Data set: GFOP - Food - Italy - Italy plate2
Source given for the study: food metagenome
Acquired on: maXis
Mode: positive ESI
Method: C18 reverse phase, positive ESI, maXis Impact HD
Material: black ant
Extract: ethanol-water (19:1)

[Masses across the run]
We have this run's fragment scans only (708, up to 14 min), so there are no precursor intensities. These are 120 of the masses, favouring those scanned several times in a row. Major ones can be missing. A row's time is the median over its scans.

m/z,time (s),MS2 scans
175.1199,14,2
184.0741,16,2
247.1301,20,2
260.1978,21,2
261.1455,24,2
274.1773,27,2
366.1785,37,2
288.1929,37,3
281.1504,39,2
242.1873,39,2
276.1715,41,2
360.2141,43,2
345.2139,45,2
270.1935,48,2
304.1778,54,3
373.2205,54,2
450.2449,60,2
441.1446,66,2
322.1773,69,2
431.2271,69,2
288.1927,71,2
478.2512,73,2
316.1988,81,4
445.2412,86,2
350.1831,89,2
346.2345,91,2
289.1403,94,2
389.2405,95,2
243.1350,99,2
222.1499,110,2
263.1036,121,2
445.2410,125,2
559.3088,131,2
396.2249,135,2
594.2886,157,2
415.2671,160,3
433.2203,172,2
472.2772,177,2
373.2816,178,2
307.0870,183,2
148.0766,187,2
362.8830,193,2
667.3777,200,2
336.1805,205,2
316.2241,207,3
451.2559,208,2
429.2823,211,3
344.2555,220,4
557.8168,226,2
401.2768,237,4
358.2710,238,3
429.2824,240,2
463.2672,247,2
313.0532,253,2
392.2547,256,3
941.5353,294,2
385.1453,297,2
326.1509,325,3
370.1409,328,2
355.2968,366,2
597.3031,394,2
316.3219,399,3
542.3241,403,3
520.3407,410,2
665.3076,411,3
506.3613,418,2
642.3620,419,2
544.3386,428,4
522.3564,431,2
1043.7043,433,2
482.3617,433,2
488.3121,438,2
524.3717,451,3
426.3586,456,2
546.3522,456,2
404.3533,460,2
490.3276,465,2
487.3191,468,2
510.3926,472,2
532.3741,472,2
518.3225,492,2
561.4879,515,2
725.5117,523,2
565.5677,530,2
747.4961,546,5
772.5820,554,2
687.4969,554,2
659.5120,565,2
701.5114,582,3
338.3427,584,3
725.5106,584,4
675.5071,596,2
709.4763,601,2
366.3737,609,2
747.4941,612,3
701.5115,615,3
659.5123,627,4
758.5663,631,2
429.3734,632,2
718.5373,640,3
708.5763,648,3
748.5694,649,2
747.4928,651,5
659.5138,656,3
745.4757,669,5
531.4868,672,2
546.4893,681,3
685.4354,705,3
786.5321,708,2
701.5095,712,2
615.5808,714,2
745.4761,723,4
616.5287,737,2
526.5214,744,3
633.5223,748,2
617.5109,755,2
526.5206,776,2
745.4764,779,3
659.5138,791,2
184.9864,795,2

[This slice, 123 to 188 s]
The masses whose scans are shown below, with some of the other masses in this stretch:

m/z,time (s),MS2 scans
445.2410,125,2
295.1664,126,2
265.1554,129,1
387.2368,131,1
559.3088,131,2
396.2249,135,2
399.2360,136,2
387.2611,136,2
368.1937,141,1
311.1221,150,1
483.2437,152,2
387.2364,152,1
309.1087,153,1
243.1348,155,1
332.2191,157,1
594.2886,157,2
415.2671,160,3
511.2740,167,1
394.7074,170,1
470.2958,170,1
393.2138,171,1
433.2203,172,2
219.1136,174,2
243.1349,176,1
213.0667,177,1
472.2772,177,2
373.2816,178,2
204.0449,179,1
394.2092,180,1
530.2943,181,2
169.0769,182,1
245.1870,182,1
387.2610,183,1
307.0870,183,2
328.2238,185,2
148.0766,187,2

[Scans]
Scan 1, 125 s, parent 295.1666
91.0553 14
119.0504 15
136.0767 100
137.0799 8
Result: H-Tyr-Leu-OH, CC(C)CC(NC(=O)C(N)Cc1ccc(O)cc1)C(=O)O or a close isomer (C15H22N2O4, [M+H]+). Estimated probability 0.95. Class: Carboxylic acids and derivatives.
Peak assignments:
91.0553 C7H7+
119.0504 C8H7O+
136.0767 C8H10NO+
Possible structures for C15H22N2O4 [M+H]+ (probability):
H-Tyr-Leu-OH, CC(C)CC(NC(=O)C(N)Cc1ccc(O)cc1)C(=O)O, p=41%
H-Tyr-Ile-OH, CCC(C)C(NC(=O)C(N)Cc1ccc(O)cc1)C(=O)O, p=9%
something else, p=50%

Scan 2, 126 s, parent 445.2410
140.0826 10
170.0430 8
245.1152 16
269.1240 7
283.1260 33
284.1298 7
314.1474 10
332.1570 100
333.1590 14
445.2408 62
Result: Low-mass fragments fit 140.0826 C6H10N3O+. Candidate ion formulas, none certain: C24H31F2N4O2+, score 0.10.

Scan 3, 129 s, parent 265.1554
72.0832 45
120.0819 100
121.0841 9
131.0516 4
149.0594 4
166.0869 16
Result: Likely Feruloylputrescine, COc1cc(C=CC(=O)NCCCCN)ccc1O (C14H20N2O3, [M+H]+). Estimated probability 0.86. Class: Cinnamic acids and derivatives. This scan alone may not settle the call.
Peak assignments:
120.0819 C8H10N+
166.0869 C9H12NO2+ (loss of C5H9NO)
Possible structures for C14H20N2O3 [M+H]+ (probability):
Feruloylputrescine, COc1cc(C=CC(=O)NCCCCN)ccc1O, p=86%
something else, p=14%

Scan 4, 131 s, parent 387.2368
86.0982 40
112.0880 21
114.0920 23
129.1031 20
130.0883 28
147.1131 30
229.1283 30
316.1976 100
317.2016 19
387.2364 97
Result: Low-mass fragments fit 147.1131 C6H15N2O2+, 129.1031 C6H13N2O+.

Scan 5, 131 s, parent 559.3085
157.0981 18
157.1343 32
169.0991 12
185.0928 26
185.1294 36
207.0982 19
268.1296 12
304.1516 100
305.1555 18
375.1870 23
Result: Likely formula C24H42N6O9 ([M+H]+, ion C24H43N6O9+). Estimated probability 0.94. Class: Polypeptides.
Peak assignments:
157.0981 C7H13N2O2+
157.1343 C8H17N2O+
169.0991 C8H13N2O2+
185.0928 C8H13N2O3+
185.1294 C9H17N2O2+
207.0982 C7H15N2O5+
304.1516 C12H22N3O6+
375.1870 C10H27N6O9+

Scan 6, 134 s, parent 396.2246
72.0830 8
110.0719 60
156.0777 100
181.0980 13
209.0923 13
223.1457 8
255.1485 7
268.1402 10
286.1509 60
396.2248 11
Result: Low-mass fragments fit 156.0777 C6H10N3O2+, 110.0719 C5H8N3+. Possible markers: 110.0719 (histidine immonium).

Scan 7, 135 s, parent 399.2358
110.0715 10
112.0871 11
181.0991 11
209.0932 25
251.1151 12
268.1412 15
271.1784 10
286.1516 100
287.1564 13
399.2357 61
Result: Likely formula C17H30N6O5 ([M+H]+, ion C17H31N6O5+).

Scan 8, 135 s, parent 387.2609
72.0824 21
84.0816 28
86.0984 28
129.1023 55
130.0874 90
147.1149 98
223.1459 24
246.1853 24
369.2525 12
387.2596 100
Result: Precursor loses H2O to 369.2525. Low-mass fragments fit 130.0874 C6H12NO2+, 84.0816 C5H10N+. Possible markers: 84.0816 (lysine or pipecolate immonium).

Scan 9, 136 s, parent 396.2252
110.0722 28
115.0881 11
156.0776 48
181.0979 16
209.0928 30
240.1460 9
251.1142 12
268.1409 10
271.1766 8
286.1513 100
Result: Low-mass fragments fit 156.0776 C6H10N3O2+, 115.0881 C5H11N2O+, 110.0722 C5H8N3+. Possible markers: 110.0722 (histidine immonium).

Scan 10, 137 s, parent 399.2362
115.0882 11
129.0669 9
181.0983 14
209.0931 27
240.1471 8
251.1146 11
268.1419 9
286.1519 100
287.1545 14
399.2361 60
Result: Likely formula C17H30N6O5 ([M+H]+, ion C17H31N6O5+). Estimated probability 0.77.
Peak assignments:
115.0882 C5H11N2O+
129.0669 C5H9N2O2+
181.0983 C9H13N2O2+
209.0931 C10H13N2O3+
240.1471 C10H18N5O2+
251.1146 C11H15N4O3+
268.1419 C11H18N5O3+
286.1519 C11H20N5O4+
399.2361 precursor

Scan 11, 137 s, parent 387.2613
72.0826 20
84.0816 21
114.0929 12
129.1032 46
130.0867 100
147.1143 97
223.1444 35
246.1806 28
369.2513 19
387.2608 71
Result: Likely formula C18H34N4O5 ([M+H]+, ion C18H35N4O5+). Estimated probability 0.70.
Peak assignments:
84.0816 C5H10N+
114.0929 C6H12NO+
129.1032 C6H13N2O+
130.0867 C6H12NO2+
147.1143 C6H15N2O2+
369.2513 C18H33N4O4+ (loss of H2O)
387.2608 precursor

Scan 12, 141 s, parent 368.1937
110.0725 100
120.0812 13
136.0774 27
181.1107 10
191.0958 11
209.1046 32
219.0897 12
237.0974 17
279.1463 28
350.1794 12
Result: Low-mass fragments fit 136.0774 C8H10NO+, 120.0812 C8H10N+. Possible markers: 136.0774 (tyrosine immonium).

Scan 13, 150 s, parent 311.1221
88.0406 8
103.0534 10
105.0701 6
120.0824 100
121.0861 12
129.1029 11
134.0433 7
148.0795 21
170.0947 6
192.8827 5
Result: Low-mass fragments fit 120.0824 C8H10N+, 105.0701 C8H9+, 88.0406 C3H6NO2+. Possible markers: 120.0824 (phenylalanine immonium).

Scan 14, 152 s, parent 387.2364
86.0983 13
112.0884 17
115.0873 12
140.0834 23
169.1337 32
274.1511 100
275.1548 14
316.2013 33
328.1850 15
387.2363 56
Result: Low-mass fragments fit 115.0873 C5H11N2O+.

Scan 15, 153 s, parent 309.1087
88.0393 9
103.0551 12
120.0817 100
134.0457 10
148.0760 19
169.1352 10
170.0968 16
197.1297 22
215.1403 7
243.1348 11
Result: Likely formula C14H16N2O6 ([M+H]+, ion C14H17N2O6+). Estimated probability 0.76. Class: Carboxylic acids and derivatives.
Peak assignments:
88.0393 C3H6NO2+
103.0551 C8H7+
120.0817 C8H10N+
134.0457 C4H8NO4+
148.0760 C9H10NO+
170.0968 C12H12N+
Possible structures for C14H16N2O6 [M+H]+ (probability):
O=CNC(CC(=O)O)C(=O)NC(Cc1ccccc1)C(=O)O, p=27%
O=CNC(Cc1ccccc1)C(=O)NC(CC(=O)O)C(=O)O (in silico), p=8%
O=CNC(CC(=O)NC(Cc1ccccc1)C(=O)O)C(=O)O, p=7%
something else, p=58%

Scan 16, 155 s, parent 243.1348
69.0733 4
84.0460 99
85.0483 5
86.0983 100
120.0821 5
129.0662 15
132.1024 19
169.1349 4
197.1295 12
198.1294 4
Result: Best ion formula, uncertain: C11H19N2O4+. The call may need more than this one scan. Some main peaks are unassigned, so the spectrum may be mixed.

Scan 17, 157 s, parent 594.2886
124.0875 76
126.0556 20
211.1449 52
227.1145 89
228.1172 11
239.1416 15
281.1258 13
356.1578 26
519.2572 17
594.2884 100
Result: Precursor loses C2H5NO2 to 519.2572. Low-mass fragments fit 124.0875 C6H10N3+. Candidate ion formulas, none certain: C25H44N3O13+, score 0.22.

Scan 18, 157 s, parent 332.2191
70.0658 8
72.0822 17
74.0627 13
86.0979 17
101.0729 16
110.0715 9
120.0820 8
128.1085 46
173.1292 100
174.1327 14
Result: Likely formula C15H29N3O5 ([M+H]+, ion C15H30N3O5+). Estimated probability 0.98.
Peak assignments:
70.0658 C4H8N+
72.0822 C4H10N+
86.0979 C5H12N+
110.0715 C5H8N3+
120.0820 C8H10N+
128.1085 C7H14NO+
173.1292 C8H17N2O2+
Possible structures for C15H29N3O5 [M+H]+ (probability):
Thr-Val-Ile, CCC(C)C(NC(=O)C(NC(=O)C(N)C(C)O)C(C)C)C(=O)O, p=19%
Thr-Val-Leu, CC(C)CC(NC(=O)C(NC(=O)C(N)C(C)O)C(C)C)C(=O)O, p=17%
something else, p=64%

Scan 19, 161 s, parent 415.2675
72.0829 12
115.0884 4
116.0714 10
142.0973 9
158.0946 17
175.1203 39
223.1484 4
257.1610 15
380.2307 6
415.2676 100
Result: Best ion formula, uncertain: C18H35N6O5+. Estimated probability 0.56.
Peak assignments:
115.0884 C5H11N2O+
116.0714 C5H10NO2+
175.1203 C6H15N4O2+
380.2307 C18H30N5O4+ (loss of H2O + NH3)
415.2676 precursor

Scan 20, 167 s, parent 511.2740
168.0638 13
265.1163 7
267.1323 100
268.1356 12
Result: Unknown.

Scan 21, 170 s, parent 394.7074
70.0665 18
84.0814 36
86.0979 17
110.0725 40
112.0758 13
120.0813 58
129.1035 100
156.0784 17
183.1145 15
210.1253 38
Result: Low-mass fragments fit 129.1035 C6H13N2O+, 120.0813 C8H10N+, 84.0814 C5H10N+. Possible markers: 120.0813 (phenylalanine immonium), 84.0814 (lysine or pipecolate immonium).

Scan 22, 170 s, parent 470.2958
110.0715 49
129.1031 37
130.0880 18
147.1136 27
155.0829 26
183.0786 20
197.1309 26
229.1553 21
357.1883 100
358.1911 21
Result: Low-mass fragments fit 155.0829 C7H11N2O2+, 147.1136 C6H15N2O2+, 130.0880 C6H12NO2+, 110.0715 C5H8N3+. Possible markers: 110.0715 (histidine immonium).

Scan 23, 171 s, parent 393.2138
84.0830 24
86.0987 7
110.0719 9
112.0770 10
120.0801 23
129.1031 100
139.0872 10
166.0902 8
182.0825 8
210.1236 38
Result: Likely formula C19H28N4O5 ([M+H]+, ion C19H29N4O5+). Estimated probability 0.78.
Peak assignments:
110.0719 C5H8N3+
112.0770 C6H10NO+
129.1031 C6H13N2O+
139.0872 C7H11N2O+
182.0825 C9H12NO3+

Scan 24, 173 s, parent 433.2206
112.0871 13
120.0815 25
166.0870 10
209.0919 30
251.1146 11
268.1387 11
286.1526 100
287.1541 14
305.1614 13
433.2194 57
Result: Low-mass fragments fit 120.0815 C8H10N+, 112.0871 C5H10N3+. Possible markers: 120.0815 (phenylalanine immonium).

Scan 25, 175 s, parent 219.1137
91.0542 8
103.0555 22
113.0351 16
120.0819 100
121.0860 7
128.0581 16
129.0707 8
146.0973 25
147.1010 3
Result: Likely formula C12H14N2O2 ([M+H]+, ion C12H15N2O2+). Estimated probability 0.99.
Peak assignments:
91.0542 C7H7+
103.0555 C8H7+
113.0351 C4H5N2O2+
120.0819 C8H10N+ (loss of C4H5NO2)
129.0707 C10H9+ (loss of C2H6N2O2)
146.0973 C10H12N+ (loss of C2H3NO2)
Possible structures for C12H14N2O2 [M+H]+ (probability):
Cyclo(L-Phe-Ala), CC1NC(=O)C(Cc2ccccc2)NC1=O, p=45%
something else, p=55%

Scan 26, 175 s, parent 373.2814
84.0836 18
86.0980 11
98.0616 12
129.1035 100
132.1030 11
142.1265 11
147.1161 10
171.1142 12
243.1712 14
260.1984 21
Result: Likely formula C18H36N4O4 ([M+H]+, ion C18H37N4O4+). Estimated probability 0.81.
Peak assignments:
86.0980 C5H12N+
98.0616 C5H8NO+
129.1035 C6H13N2O+
132.1030 C6H14NO2+
171.1142 C8H15N2O2+
243.1712 C12H23N2O3+
260.1984 C12H26N3O3+

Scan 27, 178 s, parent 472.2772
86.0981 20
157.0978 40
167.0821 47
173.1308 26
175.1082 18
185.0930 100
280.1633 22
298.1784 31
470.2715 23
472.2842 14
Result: Likely formula C21H37N5O7 ([M+H]+, ion C21H38N5O7+). Estimated probability 0.92. Class: Polypeptides. This scan alone may not settle the call.
Peak assignments:
157.0978 C7H13N2O2+
167.0821 C8H11N2O2+
175.1082 C7H15N2O3+
185.0930 C8H13N2O3+
280.1633 C9H22N5O5+
298.1784 C14H24N3O4+
472.2842 precursor

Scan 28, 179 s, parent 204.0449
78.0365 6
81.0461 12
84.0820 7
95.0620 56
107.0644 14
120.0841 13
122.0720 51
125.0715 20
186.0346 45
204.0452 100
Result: Likely formula C6H9N3O3S ([M+H]+, ion C6H10N3O3S+). Estimated probability 0.89.
Peak assignments:
81.0461 C4H5N2+
84.0820 C5H10N+
95.0620 C5H7N2+
122.0720 C6H8N3+ (loss of H2O3S)
125.0715 C6H9N2O+ (loss of HNO2S)
186.0346 C6H8N3O2S+ (loss of H2O)
204.0452 precursor

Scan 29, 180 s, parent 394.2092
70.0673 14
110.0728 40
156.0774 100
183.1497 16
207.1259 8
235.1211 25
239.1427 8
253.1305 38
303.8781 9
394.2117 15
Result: Likely formula C18H27N5O5 ([M+H]+, ion C18H28N5O5+). Estimated probability 0.76.
Peak assignments:
110.0728 C5H8N3+
156.0774 C6H10N3O2+
183.1497 C10H19N2O+
207.1259 C10H15N4O+
235.1211 C11H15N4O2+
253.1305 C11H17N4O3+
394.2117 precursor
Possible structures for C18H27N5O5 [M+H]+ (probability):
CC(C)CC(NC=O)C(=O)N1CCCC1C(=O)NC(Cc1cnc[nH]1)C(=O)O (in silico), p=11%
CCCC(NC(C)=O)C(=O)N1CCCC1C(=O)NC(Cc1cnc[nH]1)C(=O)O (in silico), p=3%
something else, p=86%

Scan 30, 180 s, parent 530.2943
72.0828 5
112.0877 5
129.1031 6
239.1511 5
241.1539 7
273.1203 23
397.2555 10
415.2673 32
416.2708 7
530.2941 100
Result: Low-mass fragments fit 129.1031 C6H13N2O+, 112.0877 C5H10N3+.

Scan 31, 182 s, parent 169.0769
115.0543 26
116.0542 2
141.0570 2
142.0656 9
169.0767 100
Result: Tentatively Norharman, c1ccc2c(c1)[nH]c1cnccc12 (C11H8N2, [M+H]+). Estimated probability 0.53.
Peak assignments:
115.0543 C9H7+ (loss of C2H2N2)
142.0656 C10H8N+ (loss of HCN)
169.0767 precursor
Possible structures for C11H8N2 [M+H]+ (probability):
Norharman, c1ccc2c(c1)[nH]c1cnccc12, p=53%
5-Carboline, c1ccc2c(c1)[nH]c1ccncc12, p=4%
something else, p=43%

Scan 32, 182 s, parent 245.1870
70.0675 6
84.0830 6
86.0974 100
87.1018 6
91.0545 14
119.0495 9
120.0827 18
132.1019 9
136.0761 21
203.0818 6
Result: Low-mass fragments fit 86.0974 C5H12N+. Possible markers: 86.0974 (leucine or isoleucine immonium). Candidate ion formulas, none certain: C12H25N2O3+, score 0.19. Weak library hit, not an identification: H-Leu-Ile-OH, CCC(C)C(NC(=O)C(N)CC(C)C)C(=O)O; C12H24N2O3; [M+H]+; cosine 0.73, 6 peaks.

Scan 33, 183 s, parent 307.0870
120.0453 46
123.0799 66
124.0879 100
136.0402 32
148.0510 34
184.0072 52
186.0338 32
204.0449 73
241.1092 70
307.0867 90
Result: Likely Cc1cc(C)nc(NS(=O)(=O)c2ccc(NC=O)cc2)n1 (C13H14N4O3S, [M+H]+). Estimated probability 0.72.
Peak assignments:
120.0453 C7H6NO+ (piece *c1ccc(NC=O)cc1)
123.0799 C6H9N3+•
124.0879 C6H10N3+ (piece *Nc1nc(C)cc(C)n1)
136.0402 C7H6NO2+
148.0510 C7H6N3O+
184.0072 C7H6NO3S+ (piece *S(=O)(=O)c1ccc(NC=O)cc1)
186.0338 C6H8N3O2S+ (piece *S(=O)(=O)Nc1nc(C)cc(C)n1)
204.0449 C6H10N3O3S+
241.1092 C13H13N4O+ (loss of H2O2S)
307.0867 precursor
Possible structures for C13H14N4O3S [M+H]+ (probability):
Cc1cc(C)nc(NS(=O)(=O)c2ccc(NC=O)cc2)n1, p=72%
something else, p=28%

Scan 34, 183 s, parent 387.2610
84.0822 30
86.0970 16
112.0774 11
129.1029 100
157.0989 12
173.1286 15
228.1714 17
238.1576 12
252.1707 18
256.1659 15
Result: Likely formula C18H34N4O5 ([M+H]+, ion C18H35N4O5+). Estimated probability 0.90.
Peak assignments:
84.0822 C5H10N+
86.0970 C5H12N+
112.0774 C6H10NO+
129.1029 C6H13N2O+
157.0989 C7H13N2O2+
228.1714 C11H22N3O2+
238.1576 C12H20N3O2+

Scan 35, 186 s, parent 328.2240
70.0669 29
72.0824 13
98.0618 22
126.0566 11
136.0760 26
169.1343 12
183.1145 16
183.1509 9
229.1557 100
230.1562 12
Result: Likely formula C16H29N3O4 ([M+H]+, ion C16H30N3O4+). Estimated probability 0.94.
Peak assignments:
126.0566 C6H8NO2+
136.0760 C8H10NO+
169.1343 C9H17N2O+
183.1145 C9H15N2O2+
183.1509 C10H19N2O+
229.1557 C11H21N2O3+ (loss of C5H9NO)
Possible structures for C16H29N3O4 [M+H]+ (probability):
Diprotin B, CC(C)CC(NC(=O)C1CCCN1C(=O)C(N)C(C)C)C(=O)O, p=31%
CCC(C)C(NC(=O)C1CCCN1C(=O)C(N)C(C)C)C(=O)O, p=10%
something else, p=59%

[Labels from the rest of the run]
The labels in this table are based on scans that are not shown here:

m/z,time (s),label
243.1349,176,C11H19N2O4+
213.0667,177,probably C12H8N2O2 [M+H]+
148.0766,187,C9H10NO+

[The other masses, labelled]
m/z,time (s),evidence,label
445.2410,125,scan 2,unassigned
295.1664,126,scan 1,"H-Tyr-Leu-OH or an isomer, C15H22N2O4 [M+H]+"
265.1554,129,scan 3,"likely Feruloylputrescine, C14H20N2O3 [M+H]+"
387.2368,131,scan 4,unassigned
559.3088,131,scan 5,probably C24H42N6O9 [M+H]+
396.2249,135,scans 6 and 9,unassigned
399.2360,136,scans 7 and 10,probably C17H30N6O5 [M+H]+
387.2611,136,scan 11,probably C18H34N4O5 [M+H]+
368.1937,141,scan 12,unassigned
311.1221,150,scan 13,unassigned
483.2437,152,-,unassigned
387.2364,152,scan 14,unassigned
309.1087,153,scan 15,probably C14H16N2O6 [M+H]+
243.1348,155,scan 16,tentatively C11H19N2O4+ (the spectrum may be mixed)
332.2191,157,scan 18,probably C15H29N3O5 [M+H]+
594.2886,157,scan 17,unassigned
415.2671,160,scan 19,tentatively C18H35N6O5+
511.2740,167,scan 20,unassigned
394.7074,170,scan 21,unassigned
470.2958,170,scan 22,unassigned
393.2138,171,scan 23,probably C19H28N4O5 [M+H]+
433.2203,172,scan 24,unassigned
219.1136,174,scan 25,probably C12H14N2O2 [M+H]+
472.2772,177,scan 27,probably C21H37N5O7 [M+H]+
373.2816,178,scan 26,probably C18H36N4O4 [M+H]+
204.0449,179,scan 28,probably C6H9N3O3S [M+H]+
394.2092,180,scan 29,probably C18H27N5O5 [M+H]+
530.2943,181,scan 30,unassigned
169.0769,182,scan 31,"tentatively Norharman, C11H8N2 [M+H]+"
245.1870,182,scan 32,unassigned
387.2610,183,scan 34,probably C18H34N4O5 [M+H]+
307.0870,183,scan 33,"likely Cc1cc(C)nc(NS(=O)(=O)c2ccc(NC=O)cc2)n1, C13H14N4O3S [M+H]+"
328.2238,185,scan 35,probably C16H29N3O4 [M+H]+